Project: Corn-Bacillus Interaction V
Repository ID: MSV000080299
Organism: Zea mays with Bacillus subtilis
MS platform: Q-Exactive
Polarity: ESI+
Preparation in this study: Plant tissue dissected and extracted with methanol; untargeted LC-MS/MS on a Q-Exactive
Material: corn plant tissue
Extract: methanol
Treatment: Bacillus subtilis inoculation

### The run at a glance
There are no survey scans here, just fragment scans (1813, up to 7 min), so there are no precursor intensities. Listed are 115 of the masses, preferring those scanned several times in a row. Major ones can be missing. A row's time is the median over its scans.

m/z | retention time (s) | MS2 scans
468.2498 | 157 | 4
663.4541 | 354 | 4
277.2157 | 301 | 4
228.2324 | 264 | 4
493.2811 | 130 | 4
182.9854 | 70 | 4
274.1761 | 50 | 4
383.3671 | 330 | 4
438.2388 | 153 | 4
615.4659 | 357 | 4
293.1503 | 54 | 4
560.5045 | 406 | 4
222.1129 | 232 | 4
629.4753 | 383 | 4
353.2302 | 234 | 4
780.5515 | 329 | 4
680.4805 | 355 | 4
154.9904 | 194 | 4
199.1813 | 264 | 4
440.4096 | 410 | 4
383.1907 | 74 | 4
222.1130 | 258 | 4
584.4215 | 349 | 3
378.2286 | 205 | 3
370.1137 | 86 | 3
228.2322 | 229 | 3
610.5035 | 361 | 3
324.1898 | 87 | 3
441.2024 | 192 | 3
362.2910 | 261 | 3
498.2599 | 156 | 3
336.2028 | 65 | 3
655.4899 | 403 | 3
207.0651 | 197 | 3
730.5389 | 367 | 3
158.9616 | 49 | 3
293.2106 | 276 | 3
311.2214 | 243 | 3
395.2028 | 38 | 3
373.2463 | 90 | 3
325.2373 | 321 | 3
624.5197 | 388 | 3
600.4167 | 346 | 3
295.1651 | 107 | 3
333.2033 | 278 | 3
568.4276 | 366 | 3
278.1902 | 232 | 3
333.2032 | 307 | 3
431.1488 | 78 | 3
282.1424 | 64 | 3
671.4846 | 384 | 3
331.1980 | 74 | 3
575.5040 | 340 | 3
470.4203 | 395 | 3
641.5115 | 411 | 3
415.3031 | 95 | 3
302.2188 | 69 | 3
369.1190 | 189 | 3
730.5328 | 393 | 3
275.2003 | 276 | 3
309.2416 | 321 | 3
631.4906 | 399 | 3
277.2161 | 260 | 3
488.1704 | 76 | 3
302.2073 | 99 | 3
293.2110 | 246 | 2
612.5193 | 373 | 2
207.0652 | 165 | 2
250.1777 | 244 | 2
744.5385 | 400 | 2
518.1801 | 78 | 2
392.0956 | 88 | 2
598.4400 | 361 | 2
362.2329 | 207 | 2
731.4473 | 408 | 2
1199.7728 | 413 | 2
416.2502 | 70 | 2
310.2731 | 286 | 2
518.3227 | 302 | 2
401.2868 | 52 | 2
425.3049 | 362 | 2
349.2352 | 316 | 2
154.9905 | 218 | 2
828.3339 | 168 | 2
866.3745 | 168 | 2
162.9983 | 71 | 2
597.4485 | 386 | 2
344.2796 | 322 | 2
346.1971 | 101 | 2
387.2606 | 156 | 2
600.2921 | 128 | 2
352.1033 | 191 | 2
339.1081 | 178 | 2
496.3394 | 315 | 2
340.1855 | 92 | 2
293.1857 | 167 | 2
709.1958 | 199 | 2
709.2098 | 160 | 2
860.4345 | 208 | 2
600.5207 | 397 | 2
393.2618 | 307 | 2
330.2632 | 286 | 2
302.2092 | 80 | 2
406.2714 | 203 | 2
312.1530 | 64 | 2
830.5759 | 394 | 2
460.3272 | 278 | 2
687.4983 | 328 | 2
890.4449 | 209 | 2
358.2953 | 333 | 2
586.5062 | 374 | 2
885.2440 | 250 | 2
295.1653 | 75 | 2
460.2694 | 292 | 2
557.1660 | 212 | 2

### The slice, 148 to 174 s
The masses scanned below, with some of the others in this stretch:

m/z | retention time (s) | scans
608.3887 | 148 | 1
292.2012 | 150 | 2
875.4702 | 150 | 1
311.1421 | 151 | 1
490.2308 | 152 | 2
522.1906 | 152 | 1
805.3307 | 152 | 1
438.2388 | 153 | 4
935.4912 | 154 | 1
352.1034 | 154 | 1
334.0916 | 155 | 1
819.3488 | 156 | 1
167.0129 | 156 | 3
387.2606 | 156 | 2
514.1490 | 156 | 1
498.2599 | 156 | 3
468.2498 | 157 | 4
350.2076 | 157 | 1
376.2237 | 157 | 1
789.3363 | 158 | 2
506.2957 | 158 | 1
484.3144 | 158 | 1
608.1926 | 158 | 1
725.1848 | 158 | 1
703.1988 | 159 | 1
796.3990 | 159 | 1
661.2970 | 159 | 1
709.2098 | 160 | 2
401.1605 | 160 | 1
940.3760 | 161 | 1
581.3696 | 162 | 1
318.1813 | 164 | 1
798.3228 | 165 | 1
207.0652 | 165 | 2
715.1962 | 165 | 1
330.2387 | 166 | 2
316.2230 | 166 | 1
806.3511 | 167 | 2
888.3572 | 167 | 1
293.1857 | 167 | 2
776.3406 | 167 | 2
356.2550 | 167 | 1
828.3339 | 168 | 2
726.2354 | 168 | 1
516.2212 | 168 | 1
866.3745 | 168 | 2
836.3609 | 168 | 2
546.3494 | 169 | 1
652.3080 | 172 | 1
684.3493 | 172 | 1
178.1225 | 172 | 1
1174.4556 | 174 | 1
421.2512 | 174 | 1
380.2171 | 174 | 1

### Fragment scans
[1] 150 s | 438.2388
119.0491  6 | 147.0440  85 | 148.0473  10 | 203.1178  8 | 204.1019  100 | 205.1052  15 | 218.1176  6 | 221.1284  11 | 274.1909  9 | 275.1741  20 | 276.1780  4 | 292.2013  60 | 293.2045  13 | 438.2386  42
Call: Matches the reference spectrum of Dicoumaroyl Spermidine. Formula C25H31N3O4, ion [M+H]+, structure O=C(C=Cc1ccc(O)cc1)NCCCCNCCCNC(=O)C=Cc1ccc(O)cc1. A positional isomer or stereoisomer could give the same spectrum.
Peak formulas, by exact mass:
  438.2386 C25H32N3O4+ (precursor)
  292.2013 C16H26N3O2+
  275.1741 C16H23N2O2+
  274.1909 C16H24N3O+
  221.1284 C12H17N2O2+
  204.1019 C12H14NO2+
  203.1178 C12H15N2O+
  147.0440 C9H7O2+ coumaroyl acylium
  119.0491 C8H7O+

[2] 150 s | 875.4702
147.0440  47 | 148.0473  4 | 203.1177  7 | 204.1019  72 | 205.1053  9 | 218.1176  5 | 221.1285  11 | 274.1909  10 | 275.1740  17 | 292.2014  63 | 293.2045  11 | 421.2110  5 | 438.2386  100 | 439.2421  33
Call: Comes out with scan 1, and together they fit one molecule, C25H31N3O4, as [M+H]+ there and [2M+H]+ here. That would make the ion C50H63N6O8+.
Peak formulas, by exact mass:
  438.2386 C25H32N3O4+
  292.2014 C16H26N3O2+
  274.1909 C16H24N3O+
  221.1285 C12H17N2O2+
  218.1176 C13H16NO2+
  204.1019 C12H14NO2+
  203.1177 C12H15N2O+
  147.0440 C9H7O2+

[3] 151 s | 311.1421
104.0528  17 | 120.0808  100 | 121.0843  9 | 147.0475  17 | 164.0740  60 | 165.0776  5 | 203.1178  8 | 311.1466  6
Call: [M+H]+ of C15H22N2O3S; probably COC(=O)C(CCSC)NC(=O)C(N)Cc1ccccc1 or a near isomer. (p = 0.74). Likely class: Carboxylic acids and derivatives.
Peak formulas, by exact mass:
  203.1178 C12H15N2O+
  164.0740 C6H14NO2S+
  147.0475 C6H11O2S+
  120.0808 C8H10N+
  104.0528 C4H10NS+

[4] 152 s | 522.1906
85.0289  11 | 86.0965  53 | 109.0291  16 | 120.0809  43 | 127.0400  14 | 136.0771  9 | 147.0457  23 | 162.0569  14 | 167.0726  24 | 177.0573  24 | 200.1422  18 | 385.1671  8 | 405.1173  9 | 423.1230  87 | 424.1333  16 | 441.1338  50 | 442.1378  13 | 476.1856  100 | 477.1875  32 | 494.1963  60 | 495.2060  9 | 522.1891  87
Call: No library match. Formula: undetermined. Mass differences fit CO to 494.1963, CH2O2 to 476.1856. Low-mass fragments fit 127.0400 C6H7O3+, 120.0809 C8H10N+, 109.0291 C6H5O2+, 86.0965 C5H12N+, 85.0289 C4H5O2+. Commonly read as 120.0809 (phenylalanine immonium), 86.0965 (leucine or isoleucine immonium), though other structures fit.

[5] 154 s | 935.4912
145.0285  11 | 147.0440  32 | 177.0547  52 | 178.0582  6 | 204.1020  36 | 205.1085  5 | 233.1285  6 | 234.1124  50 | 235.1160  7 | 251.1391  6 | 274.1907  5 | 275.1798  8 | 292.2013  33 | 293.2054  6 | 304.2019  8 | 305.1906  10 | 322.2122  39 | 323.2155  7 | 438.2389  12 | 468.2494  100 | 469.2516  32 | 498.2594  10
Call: [2M+H]+ of C26H33N3O5; a weak lead is COc1cc(C=CC(=O)NCCCCN(CCCN)C(=O)C=Cc2ccc(O)cc2)ccc1O or something close to it. This ion alone may not settle the call. (p = 0.51).
Peak formulas, by exact mass:
  498.2594 C27H36N3O6+
  468.2494 C26H34N3O5+
  438.2389 C25H32N3O4+
  322.2122 C17H28N3O3+
  305.1906 C22H25O+
  304.2019 C17H26N3O2+
  292.2013 C16H26N3O2+
  275.1798 C21H23+
  274.1907 C16H24N3O+
  251.1391 C13H19N2O3+
  234.1124 C13H16NO3+
  233.1285 C13H17N2O2+
  205.1085 C10H13N4O+
  204.1020 C12H14NO2+
  177.0547 C10H9O3+
  147.0440 C9H7O2+
  145.0285 C9H5O2+

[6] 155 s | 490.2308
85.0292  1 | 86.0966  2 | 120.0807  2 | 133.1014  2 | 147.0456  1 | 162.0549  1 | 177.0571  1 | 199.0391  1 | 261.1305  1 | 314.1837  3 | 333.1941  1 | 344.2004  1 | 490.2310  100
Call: Appears at about the same time as scan 5, and together they fit one molecule, C26H33N3O5, as [2M+H]+ there and [M+Na]+ here. That would make the ion C26H33N3NaO5+.
Possible structures for C26H33N3O5 [M+Na]+ (probability):
  COc1cc(C=CC(=O)N(CCCCN)CCCNC(=O)C=Cc2ccc(O)cc2)ccc1O (0.07)
  COc1cc(C=CC(=O)N(CCCN)CCCCNC(=O)C=Cc2ccc(O)cc2)ccc1O (0.05)
  COc1cc(C=CC(=O)N(CCCCNCCCN)C(=O)C=Cc2ccc(O)cc2)ccc1O (in silico) (0.04)
  COc1cc(C=CC(=O)NCCCCN(CCCN)C(=O)C=Cc2ccc(O)cc2)ccc1O (0.04)
  COc1cc(C=CC(=O)NCCCN(CCCCN)C(=O)C=Cc2ccc(O)cc2)ccc1O (0.03)
  other (0.77)
Peak formulas, by exact mass:
  490.2310 C26H33N3NaO5+ (precursor)
  314.1837 C16H25N3NaO2+
  199.0391 C12H7O3+
  177.0571 C13H7N+•
  162.0549 C9H8NO2+
  133.1014 C10H13+
  120.0807 C8H10N+
  86.0966 C5H12N+
  85.0292 C4H5O2+

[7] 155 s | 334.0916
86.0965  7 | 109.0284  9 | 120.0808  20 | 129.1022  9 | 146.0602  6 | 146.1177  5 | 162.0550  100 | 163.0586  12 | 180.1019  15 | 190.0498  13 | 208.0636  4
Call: Best ion formula, uncertain: C16H16NO7+. (p = 0.64).
Peak formulas, by exact mass:
  190.0498 C10H8NO3+
  162.0550 C9H8NO2+
  146.0602 C9H8NO+
  120.0808 C8H10N+
  109.0284 C6H5O2+

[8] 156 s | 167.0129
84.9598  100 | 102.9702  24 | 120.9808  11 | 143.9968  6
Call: Likely inorganic or metal-containing ion. (p = 0.80)

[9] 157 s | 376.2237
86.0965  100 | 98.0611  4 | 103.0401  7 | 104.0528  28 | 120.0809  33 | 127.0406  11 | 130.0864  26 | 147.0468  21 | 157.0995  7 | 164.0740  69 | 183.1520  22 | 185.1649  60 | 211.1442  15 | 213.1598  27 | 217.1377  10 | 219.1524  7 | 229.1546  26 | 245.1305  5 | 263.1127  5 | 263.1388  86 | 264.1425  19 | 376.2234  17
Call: Likely formula C17H33N3O4S ([M+H]+, ion C17H34N3O4S+). (p = 0.82).
Peak formulas, by exact mass:
  376.2234 C17H34N3O4S+ (precursor)
  245.1305 C11H21N2O2S+
  229.1546 C11H21N2O3+
  219.1524 C10H23N2OS+
  217.1377 C10H21N2OS+
  213.1598 C11H21N2O2+
  211.1442 C11H19N2O2+
  185.1649 C10H21N2O+
  164.0740 C6H14NO2S+
  147.0468 C6H11O2S+
  130.0864 C6H12NO2+
  127.0406 C9H5N+•
  120.0809 C8H10N+
  104.0528 C4H10NS+
  98.0611 C5H8NO+
  86.0965 C5H12N+

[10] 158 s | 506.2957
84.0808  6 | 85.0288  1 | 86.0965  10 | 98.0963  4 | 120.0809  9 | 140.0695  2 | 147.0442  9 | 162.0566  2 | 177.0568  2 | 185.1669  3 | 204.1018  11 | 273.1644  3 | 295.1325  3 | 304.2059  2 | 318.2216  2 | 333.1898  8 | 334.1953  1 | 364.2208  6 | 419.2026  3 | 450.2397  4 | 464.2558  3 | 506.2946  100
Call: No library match. Formula: undetermined. Low-mass fragments fit 120.0809 C8H10N+, 98.0963 C6H12N+, 86.0965 C5H12N+, 85.0288 C4H5O2+, 84.0808 C5H10N+. Commonly read as 120.0809 (phenylalanine immonium), 86.0965 (leucine or isoleucine immonium), 84.0808 (lysine or pipecolate immonium), though other structures fit.

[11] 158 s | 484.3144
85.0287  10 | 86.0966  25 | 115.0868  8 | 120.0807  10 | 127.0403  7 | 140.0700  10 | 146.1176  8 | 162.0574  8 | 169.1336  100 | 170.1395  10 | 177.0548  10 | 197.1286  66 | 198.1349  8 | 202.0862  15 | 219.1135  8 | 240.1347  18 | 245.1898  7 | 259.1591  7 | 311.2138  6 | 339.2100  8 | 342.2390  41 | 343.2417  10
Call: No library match. Formula: undetermined. Low-mass fragments fit 120.0807 C8H10N+, 115.0868 C5H11N2O+, 86.0966 C5H12N+, 85.0287 C4H5O2+. Commonly read as 86.0966 (leucine or isoleucine immonium), though other structures fit.

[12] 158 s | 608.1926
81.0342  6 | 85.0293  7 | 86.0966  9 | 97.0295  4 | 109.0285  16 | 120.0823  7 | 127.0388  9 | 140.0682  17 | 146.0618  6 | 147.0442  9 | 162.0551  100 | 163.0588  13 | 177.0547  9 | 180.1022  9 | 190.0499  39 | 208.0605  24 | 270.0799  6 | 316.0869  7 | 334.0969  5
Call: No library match. Formula: undetermined. Low-mass fragments fit 86.0966 C5H12N+, 85.0293 C4H5O2+, 81.0342 C5H5O+.

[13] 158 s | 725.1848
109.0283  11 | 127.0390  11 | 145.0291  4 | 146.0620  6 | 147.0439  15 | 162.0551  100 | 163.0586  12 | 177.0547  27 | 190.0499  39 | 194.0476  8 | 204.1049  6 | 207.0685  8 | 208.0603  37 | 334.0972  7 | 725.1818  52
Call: Best ion formula, uncertain: C32H34N2NaO16+. This ion alone may not settle the call. (p = 0.72).
Peak formulas, by exact mass:
  725.1818 C32H34N2NaO16+ (precursor)
  334.0972 C9H20NO12+
  208.0603 C10H10NO4+
  190.0499 C10H8NO3+
  177.0547 C10H9O3+
  162.0551 C9H8NO2+
  147.0439 C9H7O2+
  145.0291 C9H5O2+
  127.0390 C6H7O3+
  109.0283 C6H5O2+

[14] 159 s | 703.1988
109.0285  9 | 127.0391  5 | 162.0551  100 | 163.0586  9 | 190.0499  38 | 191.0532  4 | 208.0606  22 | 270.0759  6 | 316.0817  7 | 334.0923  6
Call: Best ion formula, uncertain: C32H35N2O16+. This ion alone may not settle the call. (p = 0.85).
Peak formulas, by exact mass:
  334.0923 C16H16NO7+
  316.0817 C16H14NO6+
  270.0759 C15H12NO4+
  208.0606 C10H10NO4+
  190.0499 C10H8NO3+
  162.0551 C9H8NO2+
  127.0391 C6H7O3+
  109.0285 C6H5O2+

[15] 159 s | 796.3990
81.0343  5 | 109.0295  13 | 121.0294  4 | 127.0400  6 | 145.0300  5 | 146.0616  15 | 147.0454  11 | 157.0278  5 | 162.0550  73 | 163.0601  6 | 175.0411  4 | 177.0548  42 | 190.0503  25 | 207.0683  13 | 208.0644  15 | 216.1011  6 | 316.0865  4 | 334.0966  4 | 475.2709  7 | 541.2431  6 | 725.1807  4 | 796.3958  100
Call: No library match. Formula: undetermined. Low-mass fragments fit 127.0400 C6H7O3+, 81.0343 C5H5O+.

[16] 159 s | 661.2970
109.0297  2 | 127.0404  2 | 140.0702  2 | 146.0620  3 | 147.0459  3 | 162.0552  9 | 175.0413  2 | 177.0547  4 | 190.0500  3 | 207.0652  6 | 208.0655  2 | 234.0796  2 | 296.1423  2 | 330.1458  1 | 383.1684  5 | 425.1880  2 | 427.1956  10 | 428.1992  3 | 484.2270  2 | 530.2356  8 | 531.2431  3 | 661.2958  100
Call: Likely formula C32H42N6O8 ([M+Na]+, ion C32H42N6NaO8+). This ion alone may not settle the call. (p = 0.79).
Peak formulas, by exact mass:
  661.2958 C32H42N6NaO8+ (precursor)
  530.2356 C27H33N5NaO5+
  190.0500 C10H8NO3+
  177.0547 C10H9O3+
  162.0552 C9H8NO2+
  140.0702 C7H10NO2+

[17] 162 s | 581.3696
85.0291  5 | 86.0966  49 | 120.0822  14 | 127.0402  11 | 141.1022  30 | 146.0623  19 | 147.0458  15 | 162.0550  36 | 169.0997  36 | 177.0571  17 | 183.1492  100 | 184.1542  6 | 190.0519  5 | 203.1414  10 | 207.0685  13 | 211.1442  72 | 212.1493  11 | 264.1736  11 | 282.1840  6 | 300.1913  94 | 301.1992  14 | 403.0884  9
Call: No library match. Formula: undetermined. Low-mass fragments fit 86.0966 C5H12N+, 85.0291 C4H5O2+. Commonly read as 86.0966 (leucine or isoleucine immonium), though other structures fit.

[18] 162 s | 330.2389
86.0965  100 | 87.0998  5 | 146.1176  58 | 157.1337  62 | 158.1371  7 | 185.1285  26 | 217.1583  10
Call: Likely formula C16H31N3O4 ([M+H]+, ion C16H32N3O4+). (p = 0.99). Likely class: Polypeptides.
Peak formulas, by exact mass:
  217.1583 C15H21O+
  185.1285 C9H17N2O2+
  157.1337 C8H17N2O+
  146.1176 C7H16NO2+
  86.0965 C5H12N+

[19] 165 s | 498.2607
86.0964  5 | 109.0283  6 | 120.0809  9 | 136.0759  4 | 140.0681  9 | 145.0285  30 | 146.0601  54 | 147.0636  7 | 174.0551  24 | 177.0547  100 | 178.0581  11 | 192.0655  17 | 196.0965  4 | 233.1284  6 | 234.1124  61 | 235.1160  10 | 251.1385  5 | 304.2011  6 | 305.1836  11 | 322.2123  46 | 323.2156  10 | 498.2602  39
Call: Ion formula C27H36N3O6+; adduct and structure open. (p = 0.99).
Peak formulas, by exact mass:
  498.2602 C27H36N3O6+ (precursor)
  322.2123 C17H28N3O3+
  304.2011 C17H26N3O2+
  251.1385 C13H19N2O3+
  234.1124 C13H16NO3+
  233.1284 C13H17N2O2+
  196.0965 C10H14NO3+
  192.0655 C10H10NO3+
  177.0547 C10H9O3+
  174.0551 C10H8NO2+
  146.0601 C9H8NO+
  145.0285 C9H5O2+
  136.0759 C8H10NO+
  120.0809 C8H10N+
  109.0283 C6H5O2+
  86.0964 C5H12N+

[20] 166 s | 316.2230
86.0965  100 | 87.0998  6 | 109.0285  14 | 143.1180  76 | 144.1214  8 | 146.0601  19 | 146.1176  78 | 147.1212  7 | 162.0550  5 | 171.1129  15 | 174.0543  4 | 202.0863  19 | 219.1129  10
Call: Likely formula C15H29N3O4 ([M+H]+, ion C15H30N3O4+). (p = 0.96).
Peak formulas, by exact mass:
  171.1129 C8H15N2O2+
  162.0550 C9H8NO2+
  146.1176 C7H16NO2+
  146.0601 C9H8NO+
  143.1180 C7H15N2O+
  109.0285 C6H5O2+
  86.0965 C5H12N+

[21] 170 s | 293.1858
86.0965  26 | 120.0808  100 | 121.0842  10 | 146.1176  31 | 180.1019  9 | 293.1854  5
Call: Likely formula C16H24N2O3 ([M+H]+, ion C16H25N2O3+). (p = 0.99). Likely class: Carboxylic acids and derivatives.
Possible structures for C16H24N2O3 [M+H]+ (probability):
  COC(=O)C(CC(C)C)NC(=O)C(N)Cc1ccccc1 (0.46)
  COC(=O)C(Cc1ccccc1)NC(=O)C(N)CC(C)C (0.07)
  CCC(C)C(NC(=O)C(N)Cc1ccccc1)C(=O)OC (in silico) (0.03)
  other (0.44)
Peak formulas, by exact mass:
  293.1854 C16H25N2O3+ (precursor)
  180.1019 C10H14NO2+
  146.1176 C7H16NO2+
  120.0808 C8H10N+
  86.0965 C5H12N+

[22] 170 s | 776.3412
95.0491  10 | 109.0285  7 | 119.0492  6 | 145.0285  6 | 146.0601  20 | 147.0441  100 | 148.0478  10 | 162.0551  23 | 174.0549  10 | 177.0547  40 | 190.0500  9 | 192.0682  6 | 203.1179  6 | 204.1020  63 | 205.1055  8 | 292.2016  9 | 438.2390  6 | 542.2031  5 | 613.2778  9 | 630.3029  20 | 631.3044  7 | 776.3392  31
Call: Likely formula C41H49N3O12 ([M+H]+, ion C41H50N3O12+). (p = 0.93).
Peak formulas, by exact mass:
  776.3392 C41H50N3O12+ (precursor)
  542.2031 C28H32NO10+
  438.2390 C25H32N3O4+
  292.2016 C16H26N3O2+
  204.1020 C12H14NO2+
  203.1179 C12H15N2O+
  190.0500 C10H8NO3+
  177.0547 C10H9O3+
  174.0549 C10H8NO2+
  162.0551 C9H8NO2+
  147.0441 C9H7O2+
  146.0601 C9H8NO+
  145.0285 C9H5O2+
  119.0492 C8H7O+
  109.0285 C6H5O2+
  95.0491 C6H7O+

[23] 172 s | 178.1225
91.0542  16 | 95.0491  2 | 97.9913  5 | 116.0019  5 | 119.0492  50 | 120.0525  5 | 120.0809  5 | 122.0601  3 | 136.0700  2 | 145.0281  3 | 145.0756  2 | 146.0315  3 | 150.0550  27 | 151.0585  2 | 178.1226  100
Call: Ion formula C11H16NO+; adduct and structure open. (p = 0.96).
Peak formulas, by exact mass:
  178.1226 C11H16NO+ (precursor)
  122.0601 C7H8NO+ (C4H8 lost)
  120.0809 C8H10N+ (C3H6O lost)
  119.0492 C8H7O+ (C3H9N lost)
  95.0491 C6H7O+ (C5H9N lost)
  91.0542 C7H7+ (C4H9NO lost)

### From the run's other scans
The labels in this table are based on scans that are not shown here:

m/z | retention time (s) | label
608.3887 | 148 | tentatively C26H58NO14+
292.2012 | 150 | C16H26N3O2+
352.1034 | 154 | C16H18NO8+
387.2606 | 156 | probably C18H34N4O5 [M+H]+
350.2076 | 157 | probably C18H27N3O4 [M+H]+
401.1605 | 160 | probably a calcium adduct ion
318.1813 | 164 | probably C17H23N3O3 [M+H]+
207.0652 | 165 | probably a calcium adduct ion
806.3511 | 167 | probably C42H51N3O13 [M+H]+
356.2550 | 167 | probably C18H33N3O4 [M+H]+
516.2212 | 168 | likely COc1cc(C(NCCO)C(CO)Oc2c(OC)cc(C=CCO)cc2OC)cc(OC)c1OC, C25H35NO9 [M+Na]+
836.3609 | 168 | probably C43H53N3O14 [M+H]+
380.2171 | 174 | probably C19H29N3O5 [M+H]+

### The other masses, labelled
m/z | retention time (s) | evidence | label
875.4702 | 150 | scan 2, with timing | probably [2M+H]+ of the molecule that gives 438.2388 (putatively Dicoumaroyl Spermidine)
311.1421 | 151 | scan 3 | likely COC(=O)C(CCSC)NC(=O)C(N)Cc1ccccc1 or an isomer, C15H22N2O3S [M+H]+
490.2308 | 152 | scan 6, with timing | probably [M+Na]+ of the molecule that gives 935.4912 (C26H33N3O5)
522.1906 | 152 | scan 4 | unknown
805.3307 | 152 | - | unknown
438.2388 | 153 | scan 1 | putatively Dicoumaroyl Spermidine, C25H31N3O4 [M+H]+
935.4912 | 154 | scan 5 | tentatively COc1cc(C=CC(=O)NCCCCN(CCCN)C(=O)C=Cc2ccc(O)cc2)ccc1O or an isomer, C26H33N3O5 [2M+H]+
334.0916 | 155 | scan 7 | tentatively C16H16NO7+
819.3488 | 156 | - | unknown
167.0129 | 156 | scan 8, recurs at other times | probably an inorganic or metal-containing ion (perhaps background, or a peak's tail)
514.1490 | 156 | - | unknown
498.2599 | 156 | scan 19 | C27H36N3O6+
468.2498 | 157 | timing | probably [M+H]+ of the molecule that gives 935.4912 (C26H33N3O5)
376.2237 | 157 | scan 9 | probably C17H33N3O4S [M+H]+
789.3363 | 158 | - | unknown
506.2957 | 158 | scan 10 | unknown
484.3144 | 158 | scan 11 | unknown
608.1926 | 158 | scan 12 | unknown
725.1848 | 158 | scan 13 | tentatively C32H34N2NaO16+
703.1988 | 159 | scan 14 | tentatively C32H35N2O16+
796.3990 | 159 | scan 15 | unknown
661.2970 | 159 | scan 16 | probably C32H42N6O8 [M+Na]+
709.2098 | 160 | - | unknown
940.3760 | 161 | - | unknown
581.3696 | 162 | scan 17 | unknown
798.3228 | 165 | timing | probably [M+Na]+ of the molecule that gives 776.3406 (C41H49N3O12)
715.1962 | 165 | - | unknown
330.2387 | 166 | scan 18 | probably C16H31N3O4 [M+H]+
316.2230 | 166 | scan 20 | probably C15H29N3O4 [M+H]+
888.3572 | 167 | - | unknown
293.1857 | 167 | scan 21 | probably C16H24N2O3 [M+H]+
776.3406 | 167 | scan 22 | probably C41H49N3O12 [M+H]+
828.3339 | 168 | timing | probably [M+Na]+ of the molecule that gives 806.3511 (C42H51N3O13)
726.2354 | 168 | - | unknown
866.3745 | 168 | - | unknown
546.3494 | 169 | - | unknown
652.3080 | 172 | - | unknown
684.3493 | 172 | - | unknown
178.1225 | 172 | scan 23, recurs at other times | C11H16NO+ (perhaps background, or a peak's tail)
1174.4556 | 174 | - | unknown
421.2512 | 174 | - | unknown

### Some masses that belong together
- At 153 s, 2 masses probably come from one molecule, putatively Dicoumaroyl Spermidine (C25H31N3O4): 438.2388 [M+H]+ and 875.4702 [2M+H]+.
- At 154 s, 3 masses probably come from one molecule, tentatively COc1cc(C=CC(=O)NCCCCN(CCCN)C(=O)C=Cc2ccc(O)cc2)ccc1O or an isomer (C26H33N3O5): 935.4912 [2M+H]+, 468.2498 [M+H]+ and 490.2308 [M+Na]+.
- At 167 s, 2 masses probably come from one molecule, C42H51N3O13: 806.3511 [M+H]+ and 828.3339 [M+Na]+.
- At 167 s, 2 masses probably come from one molecule, C41H49N3O12: 776.3406 [M+H]+ and 798.3228 [M+Na]+.